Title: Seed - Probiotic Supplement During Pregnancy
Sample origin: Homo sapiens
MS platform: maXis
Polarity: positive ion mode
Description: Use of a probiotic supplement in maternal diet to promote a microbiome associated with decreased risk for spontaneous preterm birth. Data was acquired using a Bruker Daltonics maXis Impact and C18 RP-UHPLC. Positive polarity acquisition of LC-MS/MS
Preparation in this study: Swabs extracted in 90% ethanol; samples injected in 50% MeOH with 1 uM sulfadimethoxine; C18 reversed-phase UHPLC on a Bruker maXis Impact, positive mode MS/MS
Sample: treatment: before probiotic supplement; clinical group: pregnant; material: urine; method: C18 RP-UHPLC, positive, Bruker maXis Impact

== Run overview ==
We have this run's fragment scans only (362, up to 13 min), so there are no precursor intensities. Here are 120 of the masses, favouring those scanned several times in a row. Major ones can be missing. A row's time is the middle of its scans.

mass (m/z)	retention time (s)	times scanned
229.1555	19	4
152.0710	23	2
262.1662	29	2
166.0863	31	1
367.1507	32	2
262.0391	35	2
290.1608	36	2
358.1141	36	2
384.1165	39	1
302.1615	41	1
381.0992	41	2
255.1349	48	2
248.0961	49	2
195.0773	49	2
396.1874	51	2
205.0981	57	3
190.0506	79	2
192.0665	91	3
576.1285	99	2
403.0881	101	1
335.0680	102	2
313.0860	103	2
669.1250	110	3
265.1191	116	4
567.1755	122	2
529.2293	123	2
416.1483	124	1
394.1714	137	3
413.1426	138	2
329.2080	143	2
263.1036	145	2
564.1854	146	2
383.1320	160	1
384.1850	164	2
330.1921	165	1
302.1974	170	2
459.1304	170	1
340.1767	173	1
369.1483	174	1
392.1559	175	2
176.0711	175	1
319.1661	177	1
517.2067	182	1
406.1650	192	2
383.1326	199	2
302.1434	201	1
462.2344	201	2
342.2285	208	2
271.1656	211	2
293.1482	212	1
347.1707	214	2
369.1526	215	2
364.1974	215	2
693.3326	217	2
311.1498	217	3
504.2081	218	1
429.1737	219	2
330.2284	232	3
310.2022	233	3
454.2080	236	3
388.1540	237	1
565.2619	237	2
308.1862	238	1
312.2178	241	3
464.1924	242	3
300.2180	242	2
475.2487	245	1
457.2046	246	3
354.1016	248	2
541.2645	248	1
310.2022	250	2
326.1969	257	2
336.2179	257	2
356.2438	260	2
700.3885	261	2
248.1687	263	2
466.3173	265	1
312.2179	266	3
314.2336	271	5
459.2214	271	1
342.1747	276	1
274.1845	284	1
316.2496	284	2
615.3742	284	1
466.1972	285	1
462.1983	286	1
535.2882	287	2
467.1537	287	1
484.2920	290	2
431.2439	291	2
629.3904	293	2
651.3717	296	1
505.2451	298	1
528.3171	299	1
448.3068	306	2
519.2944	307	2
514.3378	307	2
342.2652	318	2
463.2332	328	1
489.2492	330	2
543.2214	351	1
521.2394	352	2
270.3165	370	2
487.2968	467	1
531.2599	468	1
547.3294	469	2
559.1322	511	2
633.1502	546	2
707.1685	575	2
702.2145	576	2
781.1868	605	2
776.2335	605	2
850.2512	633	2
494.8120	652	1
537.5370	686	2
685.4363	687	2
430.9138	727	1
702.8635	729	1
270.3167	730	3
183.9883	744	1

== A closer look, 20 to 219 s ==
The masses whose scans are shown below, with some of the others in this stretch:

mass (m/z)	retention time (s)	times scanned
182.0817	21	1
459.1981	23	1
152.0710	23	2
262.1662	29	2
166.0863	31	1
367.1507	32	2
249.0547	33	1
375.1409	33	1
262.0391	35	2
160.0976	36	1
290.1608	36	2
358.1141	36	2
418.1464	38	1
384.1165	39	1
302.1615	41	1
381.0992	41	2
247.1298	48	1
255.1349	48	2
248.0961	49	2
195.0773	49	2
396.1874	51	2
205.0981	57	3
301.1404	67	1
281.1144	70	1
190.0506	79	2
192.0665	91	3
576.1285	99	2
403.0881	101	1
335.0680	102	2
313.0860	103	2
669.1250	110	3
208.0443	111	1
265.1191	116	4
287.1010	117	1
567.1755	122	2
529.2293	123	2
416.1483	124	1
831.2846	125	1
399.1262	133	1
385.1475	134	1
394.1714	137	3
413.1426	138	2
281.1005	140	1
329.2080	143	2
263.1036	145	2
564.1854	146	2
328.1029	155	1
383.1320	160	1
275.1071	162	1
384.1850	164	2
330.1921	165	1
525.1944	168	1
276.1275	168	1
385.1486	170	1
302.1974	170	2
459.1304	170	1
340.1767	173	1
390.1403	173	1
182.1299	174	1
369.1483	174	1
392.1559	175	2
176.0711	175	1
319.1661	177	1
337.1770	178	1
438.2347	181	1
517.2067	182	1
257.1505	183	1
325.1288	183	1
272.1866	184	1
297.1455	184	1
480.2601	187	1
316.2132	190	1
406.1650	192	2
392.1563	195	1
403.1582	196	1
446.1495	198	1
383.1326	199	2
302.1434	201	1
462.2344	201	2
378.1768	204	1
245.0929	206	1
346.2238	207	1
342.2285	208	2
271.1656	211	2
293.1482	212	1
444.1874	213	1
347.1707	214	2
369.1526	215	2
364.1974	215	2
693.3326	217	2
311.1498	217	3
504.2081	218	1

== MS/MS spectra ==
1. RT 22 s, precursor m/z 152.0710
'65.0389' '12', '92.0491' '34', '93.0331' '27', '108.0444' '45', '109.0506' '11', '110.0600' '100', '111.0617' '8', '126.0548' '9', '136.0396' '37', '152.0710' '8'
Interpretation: Fragment formulas: 136.0396 C7H6NO2+, 110.0600 C6H8NO+, 108.0444 C6H6NO+, 92.0491 C6H6N+. Ion formula C8H10NO2+; adduct and structure open. Confidence 1.00.

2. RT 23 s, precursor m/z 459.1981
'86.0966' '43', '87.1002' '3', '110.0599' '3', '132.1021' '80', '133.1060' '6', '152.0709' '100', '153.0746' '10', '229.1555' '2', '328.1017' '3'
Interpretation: By mass alone: 152.0709 C8H10NO2+, 132.1021 C6H14NO2+, 86.0966 C5H12N+.

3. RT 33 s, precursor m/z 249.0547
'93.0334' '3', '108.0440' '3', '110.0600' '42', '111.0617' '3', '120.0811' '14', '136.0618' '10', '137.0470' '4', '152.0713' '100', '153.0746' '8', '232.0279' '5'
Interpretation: Fragment formulas: 232.0279 C8H10NO5S+, 152.0713 C8H10NO2+, 120.0811 C8H10N+, 110.0600 C6H8NO+. C8H9NO5S, seen as [M+NH4]+; assigned to Paracetamol sulfate, CC(=O)Nc1ccc(OS(=O)(=O)O)cc1. Confidence 0.97. Likely class: Organic sulfuric acids and derivatives.
Chance of each structure for C8H9NO5S [M+NH4]+:
- Paracetamol sulfate, CC(=O)Nc1ccc(OS(=O)(=O)O)cc1 0.97
- not listed 0.03

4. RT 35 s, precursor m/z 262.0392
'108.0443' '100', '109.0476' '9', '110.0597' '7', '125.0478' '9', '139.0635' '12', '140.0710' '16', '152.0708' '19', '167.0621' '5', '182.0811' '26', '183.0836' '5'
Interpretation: Fragment formulas: 182.0811 C9H12NO3+, 152.0708 C8H10NO2+, 140.0710 C7H10NO2+, 108.0443 C6H6NO+. C9H12NO6S+; most likely C9H11NO6S as [M+H]+. No structure assigned. Confidence 0.91. Likely class: Organic sulfuric acids and derivatives.

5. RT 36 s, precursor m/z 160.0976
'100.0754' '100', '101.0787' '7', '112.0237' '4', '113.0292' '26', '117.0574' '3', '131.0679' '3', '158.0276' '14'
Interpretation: C7H14NO3+; most likely C7H13NO3 as [M+H]+. No structure assigned. Confidence 0.99.
Chance of each structure for C7H13NO3 [M+H]+:
- C2:0 N-Acyl 5-aminovaleric acid, CC(=O)NCCCCC(=O)O 0.38
- 3-morpholin-4-ylpropanoic acid, O=C(O)CCN1CCOCC1 0.04
- not listed 0.58

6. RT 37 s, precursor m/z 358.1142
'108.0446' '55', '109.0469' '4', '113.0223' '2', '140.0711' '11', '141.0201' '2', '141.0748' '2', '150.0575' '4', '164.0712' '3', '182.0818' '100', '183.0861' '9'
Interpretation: Precursor loses C6H8O6 to 182.0818. Fragment formulas: 182.0818 C9H12NO3+, 140.0711 C7H10NO2+, 108.0446 C6H6NO+. [M+H]+ of C15H19NO9; a weak lead is COc1cc(NC(C)=O)ccc1OC1OC(C(=O)O)C(O)C(O)C1O or something close to it. Confidence 0.67. Likely class: Organooxygen compounds.

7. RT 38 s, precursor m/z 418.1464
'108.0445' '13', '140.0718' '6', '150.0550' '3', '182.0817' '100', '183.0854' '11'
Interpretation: Assigned ions: 182.0817 C9H12NO3+, 108.0445 C6H6NO+. Best ion formula, uncertain: C16H24N3O10+. Confidence 0.56.

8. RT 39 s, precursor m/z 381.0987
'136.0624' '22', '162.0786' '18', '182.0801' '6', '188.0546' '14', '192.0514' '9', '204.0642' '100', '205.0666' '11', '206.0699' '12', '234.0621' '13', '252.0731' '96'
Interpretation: Not annotated.

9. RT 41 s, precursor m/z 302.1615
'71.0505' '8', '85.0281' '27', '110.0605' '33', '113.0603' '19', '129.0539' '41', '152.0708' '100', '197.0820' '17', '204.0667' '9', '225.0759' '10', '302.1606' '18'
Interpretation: Peaks explained: 152.0708 C8H10NO2+, 129.0539 C6H9O3+. Best ion formula, uncertain: C14H24NO6+. Confidence 0.53.

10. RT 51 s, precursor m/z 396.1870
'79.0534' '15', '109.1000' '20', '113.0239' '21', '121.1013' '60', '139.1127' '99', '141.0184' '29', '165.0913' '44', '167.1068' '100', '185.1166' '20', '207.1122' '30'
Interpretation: By mass alone: 141.0184 C6H5O4+, 121.1013 C9H13+, 113.0239 C5H5O3+.

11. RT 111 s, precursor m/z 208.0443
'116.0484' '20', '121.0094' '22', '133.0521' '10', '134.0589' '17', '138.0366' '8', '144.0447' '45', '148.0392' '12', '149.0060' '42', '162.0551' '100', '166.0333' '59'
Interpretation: Precursor loses C2H2O to 166.0333. Best ion formula, uncertain: C10H10NO2S+. The call may need more than this one scan. Confidence 0.82.

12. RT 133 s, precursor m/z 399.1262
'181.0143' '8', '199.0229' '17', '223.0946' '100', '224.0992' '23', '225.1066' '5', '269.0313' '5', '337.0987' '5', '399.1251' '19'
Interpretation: C16H24NaO10+; most likely C16H24O10 as [M+Na]+. No structure assigned. This ion alone may not settle the call. Confidence 0.82.

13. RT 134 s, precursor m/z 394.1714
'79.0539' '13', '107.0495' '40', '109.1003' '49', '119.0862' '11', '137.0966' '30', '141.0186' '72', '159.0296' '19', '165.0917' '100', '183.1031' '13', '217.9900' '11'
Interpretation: Appears at about the same time as scan 12, and together they fit one molecule, C16H24O10, as [M+Na]+ there and [M+NH4]+ here. The ion is then C16H28NO10+.

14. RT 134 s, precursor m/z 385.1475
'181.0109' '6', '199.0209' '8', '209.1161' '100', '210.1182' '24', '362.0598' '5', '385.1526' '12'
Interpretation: Best ion formula, uncertain: C16H26NaO9+.

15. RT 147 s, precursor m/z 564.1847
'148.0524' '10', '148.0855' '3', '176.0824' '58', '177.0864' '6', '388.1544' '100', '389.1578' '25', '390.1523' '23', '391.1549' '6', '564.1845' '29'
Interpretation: Fragment formulas: 176.0824 C9H10N3O+, 148.0524 C6H11ClNO+. C25H31ClN5O8+; most likely C25H30ClN5O8 as [M+H]+. No structure assigned. Confidence 0.98. Likely class: Diazinanes.
Chance of each structure for C25H30ClN5O8 [M+H]+:
- O=C(O)C1OC(Oc2ccc(N3CCN(CCCn4nc5ccccn5c4=O)CC3)cc2Cl)C(O)C(O)C1O (in silico) 0.21
- not listed 0.79

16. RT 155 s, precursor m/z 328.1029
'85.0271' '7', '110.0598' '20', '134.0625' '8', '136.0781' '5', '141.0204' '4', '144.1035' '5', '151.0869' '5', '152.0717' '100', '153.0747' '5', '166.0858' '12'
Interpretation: C14H18NO8+; most likely C14H17NO8 as [M+H]+. No structure assigned. Confidence 0.85. Likely class: Organooxygen compounds. This scan alone may not settle the call.
Chance of each structure for C14H17NO8 [M+H]+:
- CC(=O)Nc1ccccc1OC1OC(C(=O)O)C(O)C(O)C1O 0.44
- Acetaminophen glucuronide, CC(=O)Nc1ccc(OC2OC(C(=O)O)C(O)C(O)C2O)cc1 0.09
- CC(=O)Nc1ccc(OC(=O)C2OC(O)C(O)C(O)C2O)cc1 0.03
- not listed 0.44

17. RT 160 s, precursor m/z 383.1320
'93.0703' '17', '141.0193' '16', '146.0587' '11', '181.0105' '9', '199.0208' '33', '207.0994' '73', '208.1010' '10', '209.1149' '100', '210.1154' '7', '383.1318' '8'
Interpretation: Fragment formulas: 209.1149 C10H18NaO3+, 207.0994 C10H16NaO3+, 199.0208 C6H8NaO6+, 93.0703 C7H9+. C16H24NaO9+; most likely C16H24O9 as [M+Na]+. No structure assigned. Confidence 0.94.

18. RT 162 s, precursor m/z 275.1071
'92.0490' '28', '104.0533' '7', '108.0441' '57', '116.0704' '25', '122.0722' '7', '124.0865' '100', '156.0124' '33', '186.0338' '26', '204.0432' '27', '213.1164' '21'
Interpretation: By mass alone: 116.0704 C5H10NO2+, 92.0490 C6H6N+.

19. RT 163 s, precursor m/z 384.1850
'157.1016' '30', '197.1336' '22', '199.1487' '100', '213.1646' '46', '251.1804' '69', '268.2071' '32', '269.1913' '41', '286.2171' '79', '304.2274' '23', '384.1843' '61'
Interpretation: Precursor loses SO3 to 304.2274. Assigned product ions: 286.2171 C19H28NO+, 213.1646 C16H21+, 199.1487 C15H19+. C19H30NO5S+; most likely C19H29NO5S as [M+H]+. No structure assigned. Confidence 0.87. Likely class: Steroids and steroid derivatives.

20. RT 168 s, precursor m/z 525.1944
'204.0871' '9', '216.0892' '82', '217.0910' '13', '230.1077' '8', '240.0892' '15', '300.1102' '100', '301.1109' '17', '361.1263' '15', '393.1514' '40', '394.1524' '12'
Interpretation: Precursor loses C5H8O4 to 393.1514. Fragments: 361.1263 C15H17N6O5+, 300.1102 C14H14N5O3+, 240.0892 C12H10N5O+, 216.0892 C10H10N5O+, 204.0871 C8H14NO5+. Tentatively COC(=O)NC(C(=O)OC)C(O)Cc1c(C)nc2n(C)c3c(ncn3C3OC(CO)C(O)C3O)c(=O)n12 (C21H28N6O10, [M+H]+). Confidence 0.58. Likely class: Purine nucleosides.
Chance of each structure for C21H28N6O10 [M+H]+:
- COC(=O)NC(C(=O)OC)C(O)Cc1c(C)nc2n(C)c3c(ncn3C3OC(CO)C(O)C3O)c(=O)n12 0.58
- not listed 0.42

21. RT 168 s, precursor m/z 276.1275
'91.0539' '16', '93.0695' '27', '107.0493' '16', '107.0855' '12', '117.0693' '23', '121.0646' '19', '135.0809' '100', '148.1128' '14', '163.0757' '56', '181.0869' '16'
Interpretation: Peaks explained: 163.0757 C10H11O2+, 135.0809 C9H11O+, 117.0693 C9H9+, 93.0695 C7H9+. Best ion formula, uncertain: C12H22NO4S+. Confidence 0.66.

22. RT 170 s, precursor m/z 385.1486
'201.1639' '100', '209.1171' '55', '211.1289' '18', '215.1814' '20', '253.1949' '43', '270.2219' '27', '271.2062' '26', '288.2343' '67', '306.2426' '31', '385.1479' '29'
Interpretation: Best ion formula, uncertain: C16H26NaO9+. Some main peaks are unassigned, so the spectrum may be mixed.

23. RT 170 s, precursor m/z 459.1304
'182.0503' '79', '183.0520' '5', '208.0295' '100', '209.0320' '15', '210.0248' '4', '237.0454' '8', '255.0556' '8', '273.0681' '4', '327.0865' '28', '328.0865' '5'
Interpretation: Precursor loses C5H8O4 to 327.0865. Assigned product ions: 255.0556 C9H11N4O3S+, 208.0295 C7H6N5OS+, 182.0503 C6H8N5S+. [M+H]+ of C16H22N6O8S, probably CSc1nc(NC(=O)NC(C(=O)O)C(C)O)c2ncn(C3OC(CO)C(O)C3O)c2n1. Confidence 0.73. Likely class: Purine nucleosides.
Chance of each structure for C16H22N6O8S [M+H]+:
- CSc1nc(NC(=O)NC(C(=O)O)C(C)O)c2ncn(C3OC(CO)C(O)C3O)c2n1 0.73
- not listed 0.27

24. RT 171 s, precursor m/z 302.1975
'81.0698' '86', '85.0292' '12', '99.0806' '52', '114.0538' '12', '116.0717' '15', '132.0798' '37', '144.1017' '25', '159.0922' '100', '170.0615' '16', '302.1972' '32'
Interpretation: C15H28NO5+; most likely C15H27NO5 as [M+H]+. No structure assigned. This scan alone may not settle the call. Confidence 0.87.
Chance of each structure for C15H27NO5 [M+H]+:
- CC1CCCC(CC(=O)OC(CC(=O)[O-])C[N+](C)(C)C)O1 (in silico) 0.11
- CCC1CCC(CC(=O)OC(CC(=O)[O-])C[N+](C)(C)C)O1 (in silico) 0.03
- not listed 0.86

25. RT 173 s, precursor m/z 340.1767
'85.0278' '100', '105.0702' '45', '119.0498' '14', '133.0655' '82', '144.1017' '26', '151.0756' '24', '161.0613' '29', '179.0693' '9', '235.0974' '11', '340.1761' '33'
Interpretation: A weak lead: CAR 10:4;O2, C17H25NO6, [M+H]+. Confidence 0.53.

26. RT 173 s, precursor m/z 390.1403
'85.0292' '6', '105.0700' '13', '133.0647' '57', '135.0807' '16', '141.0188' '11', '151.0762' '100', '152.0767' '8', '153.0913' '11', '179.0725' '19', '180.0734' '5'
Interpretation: Fragment formulas: 153.0913 C9H13O2+, 151.0762 C9H11O2+, 141.0188 C6H5O4+, 135.0807 C9H11O+, 133.0647 C9H9O+, 105.0700 C8H9+. C16H24NO10+; most likely C16H20O10 as [M+NH4]+. No structure assigned. Confidence 0.97. Likely class: Organooxygen compounds.

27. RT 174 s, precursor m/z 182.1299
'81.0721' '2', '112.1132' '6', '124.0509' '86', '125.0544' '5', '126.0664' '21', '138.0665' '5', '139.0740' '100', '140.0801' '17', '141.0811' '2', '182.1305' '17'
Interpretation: Fragments: 138.0665 C6H8N3O+, 126.0664 C5H8N3O+, 124.0509 C5H6N3O+. C9H16N3O+; most likely C9H15N3O as [M+H]+. No structure assigned. Confidence 0.98.

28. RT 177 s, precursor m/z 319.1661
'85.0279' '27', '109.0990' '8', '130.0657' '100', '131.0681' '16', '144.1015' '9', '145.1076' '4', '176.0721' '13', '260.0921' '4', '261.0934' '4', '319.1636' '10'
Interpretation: Assigned product ions: 260.0921 C14H14NO4+, 144.1015 C7H14NO2+, 130.0657 C9H8N+, 85.0279 C4H5O2+. Tentatively C[N+](C)(C)CC(CC(=O)[O-])OC(=O)Cc1c[nH]c2ccccc12 (C17H22N2O4, [M+H]+). Confidence 0.64. Likely class: Indoles and derivatives.
Chance of each structure for C17H22N2O4 [M+H]+:
- C[N+](C)(C)CC(CC(=O)[O-])OC(=O)Cc1c[nH]c2ccccc12 0.64
- not listed 0.36

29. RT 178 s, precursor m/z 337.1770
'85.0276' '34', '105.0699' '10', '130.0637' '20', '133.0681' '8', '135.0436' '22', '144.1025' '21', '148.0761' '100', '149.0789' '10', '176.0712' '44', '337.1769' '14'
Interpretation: Fragments: 176.0712 C10H10NO2+, 148.0761 C9H10NO+, 85.0276 C4H5O2+. Best ion formula, uncertain: C17H25N2O5+. Confidence 0.66.
Chance of each structure for C17H24N2O5 [M+H]+:
- C[N+](C)(C)CC(CC(=O)[O-])OC(=O)CCC(=O)Nc1ccccc1 (in silico) 0.14
- not listed 0.86

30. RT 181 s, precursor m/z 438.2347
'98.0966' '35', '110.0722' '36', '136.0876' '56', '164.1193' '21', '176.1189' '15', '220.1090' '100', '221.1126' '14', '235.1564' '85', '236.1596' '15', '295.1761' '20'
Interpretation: By mass alone: 98.0966 C6H12N+.

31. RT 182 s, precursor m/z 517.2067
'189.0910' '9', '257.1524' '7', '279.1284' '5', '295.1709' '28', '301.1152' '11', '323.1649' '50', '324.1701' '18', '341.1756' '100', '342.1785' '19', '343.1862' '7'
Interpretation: Fragment formulas: 341.1756 C21H25O4+, 323.1649 C21H23O3+. Best ion formula, uncertain: C25H34NaO10+. Confidence 0.77.

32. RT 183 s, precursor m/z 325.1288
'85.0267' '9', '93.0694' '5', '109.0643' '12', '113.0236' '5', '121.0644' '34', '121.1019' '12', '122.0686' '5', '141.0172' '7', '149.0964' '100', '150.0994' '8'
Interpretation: Assigned ions: 149.0964 C10H13O+, 121.1019 C9H13+, 121.0644 C8H9O+. Ion formula C16H21O7+; adduct and structure open. Confidence 0.99. Likely class: Organooxygen compounds.

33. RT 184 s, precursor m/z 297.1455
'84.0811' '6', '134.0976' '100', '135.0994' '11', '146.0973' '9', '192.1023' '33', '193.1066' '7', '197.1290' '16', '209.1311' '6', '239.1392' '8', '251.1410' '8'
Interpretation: Best ion formula, uncertain: C14H21N2O5+. This scan alone may not settle the call. Confidence 0.79.

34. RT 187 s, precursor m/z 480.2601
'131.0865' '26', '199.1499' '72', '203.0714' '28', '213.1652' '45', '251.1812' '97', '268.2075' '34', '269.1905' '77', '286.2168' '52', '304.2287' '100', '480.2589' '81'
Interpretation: Assigned product ions: 304.2287 C19H30NO2+, 286.2168 C19H28NO+, 269.1905 C19H25O+, 268.2075 C19H26N+, 203.0714 C12H11O3+, 131.0865 C10H11+. C25H38NO8+; most likely C25H37NO8 as [M+H]+. No structure assigned. Confidence 0.90.

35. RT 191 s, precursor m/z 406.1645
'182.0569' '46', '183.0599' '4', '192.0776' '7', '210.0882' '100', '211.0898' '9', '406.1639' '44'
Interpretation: Peaks explained: 210.0882 C9H12N3O3+, 192.0776 C9H10N3O2+, 182.0569 C7H8N3O3+. Best ion formula, uncertain: C19H25ClN5O3+. Confidence 0.57.

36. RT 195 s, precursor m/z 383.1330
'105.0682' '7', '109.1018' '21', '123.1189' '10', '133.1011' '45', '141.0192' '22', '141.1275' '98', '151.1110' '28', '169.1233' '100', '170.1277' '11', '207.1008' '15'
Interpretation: Precursor loses C6H8O6 to 207.1008. C16H24NaO9+; most likely C16H24O9 as [M+Na]+. No structure assigned. This scan alone may not settle the call. Confidence 0.78.

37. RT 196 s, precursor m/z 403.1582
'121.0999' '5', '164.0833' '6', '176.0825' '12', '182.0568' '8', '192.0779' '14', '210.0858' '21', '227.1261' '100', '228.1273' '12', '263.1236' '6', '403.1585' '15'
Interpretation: Precursor loses C6H8O6 to 227.1261. Ion formula C16H28NaO10+; adduct and structure open. This scan alone may not settle the call. Confidence 0.93.

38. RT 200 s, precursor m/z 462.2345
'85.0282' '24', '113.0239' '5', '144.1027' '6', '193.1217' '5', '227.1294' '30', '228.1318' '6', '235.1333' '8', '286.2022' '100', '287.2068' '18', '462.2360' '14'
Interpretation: Fragment formulas: 286.2022 C15H28NO4+, 85.0282 C4H5O2+. Ion formula C21H36NO10+; adduct and structure open. Confidence 0.92.

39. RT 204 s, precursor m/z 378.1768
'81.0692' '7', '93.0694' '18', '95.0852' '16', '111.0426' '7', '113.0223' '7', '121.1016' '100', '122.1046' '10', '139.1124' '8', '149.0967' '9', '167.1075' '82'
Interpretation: Comes out with scan 36, and the two masses fit one molecule, C16H24O9, as [M+Na]+ there and [M+NH4]+ here. The ion is then C16H28NO9+.

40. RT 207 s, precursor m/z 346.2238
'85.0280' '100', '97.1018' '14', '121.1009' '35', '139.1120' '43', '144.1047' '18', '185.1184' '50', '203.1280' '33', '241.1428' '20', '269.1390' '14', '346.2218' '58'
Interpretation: Ion formula C17H32NO6+; adduct and structure open. Confidence 1.00.

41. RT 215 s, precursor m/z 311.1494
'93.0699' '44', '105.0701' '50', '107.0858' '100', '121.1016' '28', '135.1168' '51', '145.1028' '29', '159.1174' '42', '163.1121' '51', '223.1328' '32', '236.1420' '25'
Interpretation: Fragment formulas: 163.1121 C11H15O+, 159.1174 C12H15+, 135.1168 C10H15+, 107.0858 C8H11+, 105.0701 C8H9+, 93.0699 C7H9+. Ion formula C16H23O6+; adduct and structure open. Confidence 1.00.

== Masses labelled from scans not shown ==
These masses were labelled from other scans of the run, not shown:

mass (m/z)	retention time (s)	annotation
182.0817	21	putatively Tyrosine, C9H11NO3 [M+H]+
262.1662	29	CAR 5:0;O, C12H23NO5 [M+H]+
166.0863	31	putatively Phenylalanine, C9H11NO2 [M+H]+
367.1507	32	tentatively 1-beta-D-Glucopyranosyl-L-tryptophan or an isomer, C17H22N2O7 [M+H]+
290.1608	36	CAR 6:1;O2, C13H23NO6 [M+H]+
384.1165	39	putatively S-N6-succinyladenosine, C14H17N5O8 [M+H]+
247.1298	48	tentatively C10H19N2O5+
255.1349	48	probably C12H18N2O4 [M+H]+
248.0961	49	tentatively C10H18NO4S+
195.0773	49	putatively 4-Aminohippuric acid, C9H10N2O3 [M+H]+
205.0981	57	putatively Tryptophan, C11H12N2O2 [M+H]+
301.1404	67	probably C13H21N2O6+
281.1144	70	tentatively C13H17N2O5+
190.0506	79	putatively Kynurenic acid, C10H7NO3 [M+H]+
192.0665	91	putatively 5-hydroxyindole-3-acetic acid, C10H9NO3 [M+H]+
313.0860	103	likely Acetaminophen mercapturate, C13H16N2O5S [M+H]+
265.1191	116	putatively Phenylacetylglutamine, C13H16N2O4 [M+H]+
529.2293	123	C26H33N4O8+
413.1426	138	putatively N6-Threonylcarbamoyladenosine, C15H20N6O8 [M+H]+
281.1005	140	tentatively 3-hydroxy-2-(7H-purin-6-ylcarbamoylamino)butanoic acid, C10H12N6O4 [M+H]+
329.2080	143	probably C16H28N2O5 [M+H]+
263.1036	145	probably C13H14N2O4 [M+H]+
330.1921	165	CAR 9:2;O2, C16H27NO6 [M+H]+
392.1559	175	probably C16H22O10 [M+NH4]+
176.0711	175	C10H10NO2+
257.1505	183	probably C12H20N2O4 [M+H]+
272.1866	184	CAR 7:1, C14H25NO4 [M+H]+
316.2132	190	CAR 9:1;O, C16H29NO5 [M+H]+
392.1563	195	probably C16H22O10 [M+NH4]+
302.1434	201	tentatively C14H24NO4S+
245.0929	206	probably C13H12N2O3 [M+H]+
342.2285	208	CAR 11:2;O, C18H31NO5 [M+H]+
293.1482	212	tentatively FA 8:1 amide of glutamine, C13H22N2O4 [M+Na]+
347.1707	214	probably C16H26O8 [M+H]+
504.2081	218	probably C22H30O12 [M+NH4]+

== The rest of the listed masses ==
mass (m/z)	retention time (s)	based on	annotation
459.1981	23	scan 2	no label
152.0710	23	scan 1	C8H10NO2+
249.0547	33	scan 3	Paracetamol sulfate, C8H9NO5S [M+NH4]+
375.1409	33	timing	probably [M+NH4]+ of the molecule that gives 358.1141 (tentatively COc1cc(NC(C)=O)ccc1OC1OC(C(=O)O)C(O)C(O)C1O or an isomer)
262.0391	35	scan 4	probably C9H11NO6S [M+H]+
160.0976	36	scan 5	probably C7H13NO3 [M+H]+
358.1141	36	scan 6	tentatively COc1cc(NC(C)=O)ccc1OC1OC(C(=O)O)C(O)C(O)C1O or an isomer, C15H19NO9 [M+H]+
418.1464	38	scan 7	tentatively C16H24N3O10+
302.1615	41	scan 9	tentatively C14H24NO6+
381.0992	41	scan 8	no label
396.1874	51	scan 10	no label
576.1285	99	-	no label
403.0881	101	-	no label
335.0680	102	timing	probably [M+Na]+ of the molecule that gives 313.0860 (likely Acetaminophen mercapturate)
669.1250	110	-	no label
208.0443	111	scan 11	tentatively C10H10NO2S+
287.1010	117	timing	probably [M+Na]+ of the molecule that gives 265.1191 (putatively Phenylacetylglutamine)
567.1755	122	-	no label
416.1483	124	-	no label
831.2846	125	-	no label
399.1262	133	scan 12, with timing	probably [M+Na]+ of the molecule that gives 394.1714 (C16H24O10)
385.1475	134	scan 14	tentatively C16H26NaO9+
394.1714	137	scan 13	probably C16H24O10 [M+NH4]+
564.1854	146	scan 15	probably C25H30ClN5O8 [M+H]+
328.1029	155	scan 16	probably C14H17NO8 [M+H]+
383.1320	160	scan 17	probably C16H24O9 [M+Na]+
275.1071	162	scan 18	no label
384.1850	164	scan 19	probably C19H29NO5S [M+H]+
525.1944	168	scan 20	tentatively COC(=O)NC(C(=O)OC)C(O)Cc1c(C)nc2n(C)c3c(ncn3C3OC(CO)C(O)C3O)c(=O)n12, C21H28N6O10 [M+H]+
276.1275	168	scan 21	tentatively C12H22NO4S+
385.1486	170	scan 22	tentatively C16H26NaO9+ (the spectrum may be mixed)
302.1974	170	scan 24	probably C15H27NO5 [M+H]+
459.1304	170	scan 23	likely CSc1nc(NC(=O)NC(C(=O)O)C(C)O)c2ncn(C3OC(CO)C(O)C3O)c2n1, C16H22N6O8S [M+H]+
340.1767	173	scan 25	tentatively CAR 10:4;O2, C17H25NO6 [M+H]+
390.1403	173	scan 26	probably C16H20O10 [M+NH4]+
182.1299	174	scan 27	probably C9H15N3O [M+H]+
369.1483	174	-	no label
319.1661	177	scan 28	tentatively C[N+](C)(C)CC(CC(=O)[O-])OC(=O)Cc1c[nH]c2ccccc12, C17H22N2O4 [M+H]+
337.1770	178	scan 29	tentatively C17H25N2O5+
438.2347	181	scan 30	no label
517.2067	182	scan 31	tentatively C25H34NaO10+
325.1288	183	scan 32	C16H21O7+
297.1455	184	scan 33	tentatively C14H21N2O5+
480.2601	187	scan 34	probably C25H37NO8 [M+H]+
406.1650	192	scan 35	tentatively C19H25ClN5O3+
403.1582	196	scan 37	probably C16H28NaO10+
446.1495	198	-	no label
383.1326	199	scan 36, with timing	probably [M+Na]+ of the molecule that gives 378.1768 (C16H24O9)
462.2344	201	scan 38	C21H36NO10+
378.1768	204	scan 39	probably C16H24O9 [M+NH4]+
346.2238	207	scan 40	C17H32NO6+
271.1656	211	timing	probably [M+H]+ of the molecule that gives 293.1482 (tentatively FA 8:1 amide of glutamine)
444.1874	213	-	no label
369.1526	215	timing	probably [M+Na]+ of the molecule that gives 347.1707 (C16H26O8)
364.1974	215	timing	probably [M+NH4]+ of the molecule that gives 347.1707 (C16H26O8)
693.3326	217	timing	probably [2M+H]+ of the molecule that gives 347.1707 (C16H26O8)
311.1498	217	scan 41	C16H23O6+

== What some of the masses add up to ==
- At 36 s, 2 masses probably come from one molecule, tentatively COc1cc(NC(C)=O)ccc1OC1OC(C(=O)O)C(O)C(O)C1O or an isomer (C15H19NO9): 358.1141 [M+H]+ and 375.1409 [M+NH4]+.
- At 103 s, 2 masses probably come from one molecule, likely Acetaminophen mercapturate (C13H16N2O5S): 313.0860 [M+H]+ and 335.0680 [M+Na]+.
- At 116 s, 2 masses probably come from one molecule, putatively Phenylacetylglutamine (C13H16N2O4): 265.1191 [M+H]+ and 287.1010 [M+Na]+.
- At 137 s, 2 masses probably come from one molecule, C16H24O10: 394.1714 [M+NH4]+ and 399.1262 [M+Na]+.
- At 204 s, 2 masses probably come from one molecule, C16H24O9: 378.1768 [M+NH4]+ and 383.1326 [M+Na]+.
- At 212 s, 2 masses probably come from one molecule, tentatively FA 8:1 amide of glutamine (C13H22N2O4): 293.1482 [M+Na]+ and 271.1656 [M+H]+.
- At 214 s, 4 masses probably come from one molecule, C16H26O8: 347.1707 [M+H]+, 369.1526 [M+Na]+, 364.1974 [M+NH4]+ and 693.3326 [2M+H]+.